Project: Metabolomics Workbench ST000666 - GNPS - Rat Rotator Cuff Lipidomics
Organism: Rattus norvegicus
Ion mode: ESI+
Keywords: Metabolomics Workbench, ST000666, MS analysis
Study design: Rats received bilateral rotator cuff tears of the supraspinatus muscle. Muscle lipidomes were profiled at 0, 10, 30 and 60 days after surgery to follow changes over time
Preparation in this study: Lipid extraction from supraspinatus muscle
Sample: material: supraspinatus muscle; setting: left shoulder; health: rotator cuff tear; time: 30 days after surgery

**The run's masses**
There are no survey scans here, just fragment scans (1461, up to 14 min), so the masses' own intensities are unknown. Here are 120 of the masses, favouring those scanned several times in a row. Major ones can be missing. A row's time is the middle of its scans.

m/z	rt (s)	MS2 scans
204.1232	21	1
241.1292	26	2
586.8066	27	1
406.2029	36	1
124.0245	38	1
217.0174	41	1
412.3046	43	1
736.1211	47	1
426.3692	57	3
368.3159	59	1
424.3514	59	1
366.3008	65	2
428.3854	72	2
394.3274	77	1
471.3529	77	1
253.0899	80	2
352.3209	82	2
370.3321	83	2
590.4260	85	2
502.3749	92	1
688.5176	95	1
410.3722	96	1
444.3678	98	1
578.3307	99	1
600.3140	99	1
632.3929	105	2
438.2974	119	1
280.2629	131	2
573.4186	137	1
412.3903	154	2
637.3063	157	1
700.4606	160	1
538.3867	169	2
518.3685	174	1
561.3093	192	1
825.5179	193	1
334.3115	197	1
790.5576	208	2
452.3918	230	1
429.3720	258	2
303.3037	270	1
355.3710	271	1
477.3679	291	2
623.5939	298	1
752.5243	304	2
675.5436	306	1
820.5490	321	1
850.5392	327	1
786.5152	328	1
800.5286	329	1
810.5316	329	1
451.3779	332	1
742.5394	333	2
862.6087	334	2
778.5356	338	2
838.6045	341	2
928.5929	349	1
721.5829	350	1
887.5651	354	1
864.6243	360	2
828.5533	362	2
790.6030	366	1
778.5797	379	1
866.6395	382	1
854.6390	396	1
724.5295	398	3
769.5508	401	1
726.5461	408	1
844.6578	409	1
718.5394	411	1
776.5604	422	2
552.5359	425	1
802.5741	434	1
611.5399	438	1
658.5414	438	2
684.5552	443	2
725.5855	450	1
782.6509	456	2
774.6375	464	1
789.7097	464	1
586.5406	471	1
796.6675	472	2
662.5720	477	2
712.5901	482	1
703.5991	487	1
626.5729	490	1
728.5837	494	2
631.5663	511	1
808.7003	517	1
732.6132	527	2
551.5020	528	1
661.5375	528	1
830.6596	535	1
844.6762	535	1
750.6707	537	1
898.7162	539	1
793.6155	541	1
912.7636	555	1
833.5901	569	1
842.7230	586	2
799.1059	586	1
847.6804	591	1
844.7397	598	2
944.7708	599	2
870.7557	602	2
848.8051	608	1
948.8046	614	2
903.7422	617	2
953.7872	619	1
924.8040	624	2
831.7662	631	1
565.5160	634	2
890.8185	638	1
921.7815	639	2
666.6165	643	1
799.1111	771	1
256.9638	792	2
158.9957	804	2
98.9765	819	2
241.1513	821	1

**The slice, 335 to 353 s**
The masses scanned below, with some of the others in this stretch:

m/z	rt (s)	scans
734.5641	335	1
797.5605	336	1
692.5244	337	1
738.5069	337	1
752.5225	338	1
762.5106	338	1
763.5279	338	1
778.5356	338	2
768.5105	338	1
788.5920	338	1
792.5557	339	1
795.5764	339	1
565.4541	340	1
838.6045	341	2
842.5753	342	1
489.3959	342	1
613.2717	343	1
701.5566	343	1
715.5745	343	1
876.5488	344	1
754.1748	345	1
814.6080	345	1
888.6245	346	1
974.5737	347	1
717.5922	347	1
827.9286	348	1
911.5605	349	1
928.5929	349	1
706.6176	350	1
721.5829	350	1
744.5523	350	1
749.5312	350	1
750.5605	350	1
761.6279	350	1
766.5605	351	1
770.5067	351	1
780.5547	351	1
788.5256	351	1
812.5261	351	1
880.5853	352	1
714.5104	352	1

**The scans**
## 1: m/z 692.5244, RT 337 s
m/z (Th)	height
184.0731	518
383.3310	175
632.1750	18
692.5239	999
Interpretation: phosphatidylcholine; PC 29:0; C37H74NO8P; [M+H]+.
Peaks: 692.5239: precursor; 184.0731: C5H15NO4P+

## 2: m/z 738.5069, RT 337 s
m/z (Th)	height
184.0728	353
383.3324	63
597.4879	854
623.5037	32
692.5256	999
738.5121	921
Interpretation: Best ion formula, uncertain: C41H73NO8P+. Confidence 0.85. Likely class: Glycerophospholipids.
Peaks: 738.5121: precursor; 597.4879: C39H65O4+; 383.3324: C27H43O+; 184.0728: C5H15NO4P+

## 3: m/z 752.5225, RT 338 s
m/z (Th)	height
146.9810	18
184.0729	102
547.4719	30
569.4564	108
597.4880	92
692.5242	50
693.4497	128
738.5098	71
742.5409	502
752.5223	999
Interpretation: Best ion formula, uncertain: C42H75NO8P+. This scan alone may not settle the call.

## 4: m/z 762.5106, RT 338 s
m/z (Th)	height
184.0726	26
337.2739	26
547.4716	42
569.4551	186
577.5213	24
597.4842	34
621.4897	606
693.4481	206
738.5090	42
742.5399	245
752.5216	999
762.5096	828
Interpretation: Lipid: PE 38:7 (C43H72NO8P, [M+H]+). Only the total of carbons and double bonds is known.
Peaks: 762.5096: precursor; 693.4481: C39H66O8P+; 621.4897: C41H65O4+; 547.4716: C35H63O4+

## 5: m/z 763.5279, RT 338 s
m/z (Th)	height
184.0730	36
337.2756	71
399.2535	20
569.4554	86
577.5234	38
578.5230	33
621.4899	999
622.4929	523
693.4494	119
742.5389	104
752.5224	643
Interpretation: Best ion formula, uncertain: C42H77NaO8P+. Another ion of the same compound would help confirm this. Confidence 0.67.
Peaks: 693.4494: C37H67NaO8P+; 621.4899: C41H65O4+; 337.2756: C21H37O3+

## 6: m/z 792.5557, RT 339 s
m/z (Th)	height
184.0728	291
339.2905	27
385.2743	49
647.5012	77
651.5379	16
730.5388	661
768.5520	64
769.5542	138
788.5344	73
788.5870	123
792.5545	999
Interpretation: Best ion formula, uncertain: C45H79NO8P+.

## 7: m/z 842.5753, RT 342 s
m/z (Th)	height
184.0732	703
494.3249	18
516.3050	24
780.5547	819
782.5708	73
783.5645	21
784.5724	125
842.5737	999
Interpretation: Level 4: C49H81NO8P+.
Peaks: 842.5737: precursor; 184.0732: C5H15NO4P+

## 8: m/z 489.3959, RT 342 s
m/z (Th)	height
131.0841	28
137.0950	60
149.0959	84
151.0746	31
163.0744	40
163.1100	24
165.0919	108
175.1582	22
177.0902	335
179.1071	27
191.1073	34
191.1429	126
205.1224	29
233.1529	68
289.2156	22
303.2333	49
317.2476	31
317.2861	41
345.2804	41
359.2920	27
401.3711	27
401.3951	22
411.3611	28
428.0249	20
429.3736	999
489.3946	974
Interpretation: The ion is C31H53O4+. Confidence 0.98.
Peaks: 489.3946: precursor; 429.3736: C29H49O2+; 345.2804: C23H37O2+; 303.2333: C20H31O2+; 233.1529: C15H21O2+; 191.1429: C13H19O+; 177.0902: C11H13O2+; 165.0919: C10H13O2+; 149.0959: C10H13O+

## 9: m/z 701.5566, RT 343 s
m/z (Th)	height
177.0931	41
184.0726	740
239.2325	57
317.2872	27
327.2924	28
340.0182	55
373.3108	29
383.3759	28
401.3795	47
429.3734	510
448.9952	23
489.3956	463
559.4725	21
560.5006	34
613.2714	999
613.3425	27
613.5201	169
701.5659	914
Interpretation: SM 34:2;O2, C39H77N2O6P, [M+H]+; sphingomyelin by its class-specific fragments.
Peaks: 701.5659: precursor; 401.3795: C28H49O+; 184.0726: C5H15NO4P+

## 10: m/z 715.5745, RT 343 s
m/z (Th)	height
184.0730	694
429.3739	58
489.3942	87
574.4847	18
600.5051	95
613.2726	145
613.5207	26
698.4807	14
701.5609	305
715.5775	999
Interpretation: [M+H]+ of SM 35:2;O2, C40H79N2O6P (rule-based lipid annotation).
Peaks: 715.5775: precursor; 701.5609: C39H78N2O6P+; 184.0730: C5H15NO4P+

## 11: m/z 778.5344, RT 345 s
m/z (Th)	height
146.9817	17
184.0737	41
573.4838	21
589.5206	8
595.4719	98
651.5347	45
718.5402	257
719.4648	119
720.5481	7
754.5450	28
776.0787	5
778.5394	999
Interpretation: A weak lead: PC 34:3, C42H78NO8P, [M+Na]+. Confidence 0.69.
Peaks: 778.5394: precursor; 719.4648: C39H69NaO8P+; 573.4838: C35H66NaO4+; 146.9817: C2H5NaO4P+

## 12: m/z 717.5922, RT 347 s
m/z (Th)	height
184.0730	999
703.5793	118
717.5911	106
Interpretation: [M+H]+ of SM 35:1;O2, C40H81N2O6P (rule-based lipid annotation).
Peaks: 717.5911: precursor; 703.5793: C39H80N2O6P+; 184.0730: C5H15NO4P+

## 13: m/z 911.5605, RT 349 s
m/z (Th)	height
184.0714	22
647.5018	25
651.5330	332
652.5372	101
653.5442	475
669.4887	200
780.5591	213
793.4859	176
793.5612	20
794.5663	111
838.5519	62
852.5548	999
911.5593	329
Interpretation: A weak lead: PI 40:6, C49H83O13P, [M+H]+. This scan alone may not settle the call. Confidence 0.70.
Peaks: 911.5593: precursor; 852.5548: C47H81O11P+•; 669.4887: C38H70O7P+

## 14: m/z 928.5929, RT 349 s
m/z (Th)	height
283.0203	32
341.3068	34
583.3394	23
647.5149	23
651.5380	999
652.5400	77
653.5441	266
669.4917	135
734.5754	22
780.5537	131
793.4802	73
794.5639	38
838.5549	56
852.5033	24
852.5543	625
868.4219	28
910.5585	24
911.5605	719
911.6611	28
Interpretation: Best ion formula, uncertain: C49H87NO13P+. This scan alone may not settle the call. Confidence 0.71.
Peaks: 911.5605: C49H84O13P+; 852.5543: C47H81O11P+•; 780.5537: C44H79NO8P+; 669.4917: C38H69O9+

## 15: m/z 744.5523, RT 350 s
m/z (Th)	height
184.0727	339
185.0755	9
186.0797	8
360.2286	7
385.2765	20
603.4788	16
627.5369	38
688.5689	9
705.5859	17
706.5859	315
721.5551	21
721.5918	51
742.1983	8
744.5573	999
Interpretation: Best ion formula, uncertain: C41H79NO8P+. Confidence 0.55.
Peaks: 744.5573: precursor; 603.4788: C34H68O6P+; 184.0727: C5H15NO4P+

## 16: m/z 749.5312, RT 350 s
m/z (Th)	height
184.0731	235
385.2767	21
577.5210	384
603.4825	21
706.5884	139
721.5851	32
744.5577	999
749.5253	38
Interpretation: Best ion formula, uncertain: C40H78O10P+. Much of the strong signal is not assigned to this ion.

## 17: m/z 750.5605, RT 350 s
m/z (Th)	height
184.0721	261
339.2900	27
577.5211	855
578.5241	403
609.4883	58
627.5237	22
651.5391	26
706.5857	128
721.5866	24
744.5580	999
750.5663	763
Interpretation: Best ion formula, uncertain: C40H81NO9P+. This scan alone may not settle the call.

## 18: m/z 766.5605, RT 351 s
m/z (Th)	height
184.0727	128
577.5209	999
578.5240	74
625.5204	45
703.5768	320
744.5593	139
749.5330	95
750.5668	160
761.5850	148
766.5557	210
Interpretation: Level 3: PG 34:1 | C40H77O10P | [M+NH4]+. Sum composition; the individual chains are not resolved.
Peaks: 766.5557: precursor; 749.5330: C40H78O10P+; 577.5209: C37H69O4+

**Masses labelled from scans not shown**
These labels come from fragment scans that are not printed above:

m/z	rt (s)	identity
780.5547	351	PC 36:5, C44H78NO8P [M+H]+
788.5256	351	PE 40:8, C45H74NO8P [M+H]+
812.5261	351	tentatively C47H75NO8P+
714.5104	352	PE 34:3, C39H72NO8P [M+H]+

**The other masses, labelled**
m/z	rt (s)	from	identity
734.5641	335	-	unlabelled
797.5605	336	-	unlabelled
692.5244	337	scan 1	PC 29:0, C37H74NO8P [M+H]+
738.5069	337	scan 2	tentatively C41H73NO8P+
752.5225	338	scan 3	tentatively C42H75NO8P+
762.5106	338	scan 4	PE 38:7, C43H72NO8P [M+H]+
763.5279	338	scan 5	tentatively C42H77NaO8P+
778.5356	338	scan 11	tentatively PC 34:3, C42H78NO8P [M+Na]+
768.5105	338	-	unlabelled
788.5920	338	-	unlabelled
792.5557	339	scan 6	tentatively C45H79NO8P+
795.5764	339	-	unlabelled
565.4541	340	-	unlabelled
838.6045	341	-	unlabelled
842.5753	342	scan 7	C49H81NO8P+
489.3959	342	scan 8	C31H53O4+
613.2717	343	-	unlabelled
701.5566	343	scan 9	SM 34:2;O2, C39H77N2O6P [M+H]+
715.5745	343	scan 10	SM 35:2;O2, C40H79N2O6P [M+H]+
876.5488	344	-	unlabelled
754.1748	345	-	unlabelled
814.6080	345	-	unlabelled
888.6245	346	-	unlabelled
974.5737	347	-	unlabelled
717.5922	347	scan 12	SM 35:1;O2, C40H81N2O6P [M+H]+
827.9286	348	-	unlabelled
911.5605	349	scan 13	tentatively PI 40:6, C49H83O13P [M+H]+
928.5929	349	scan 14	tentatively C49H87NO13P+
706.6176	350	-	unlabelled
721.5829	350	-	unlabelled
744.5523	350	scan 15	tentatively C41H79NO8P+
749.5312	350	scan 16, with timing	probably [M+H]+ of the molecule that gives 766.5605 (PG 34:1 or its isomer BMP)
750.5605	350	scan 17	tentatively C40H81NO9P+
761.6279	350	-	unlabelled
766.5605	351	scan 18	PG 34:1 or its isomer BMP, C40H77O10P [M+NH4]+
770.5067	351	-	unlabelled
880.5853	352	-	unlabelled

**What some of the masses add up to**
- At 351 s, 2 masses probably come from one molecule, PG 34:1 or its isomer BMP (C40H77O10P): 766.5605 [M+NH4]+ and 749.5312 [M+H]+.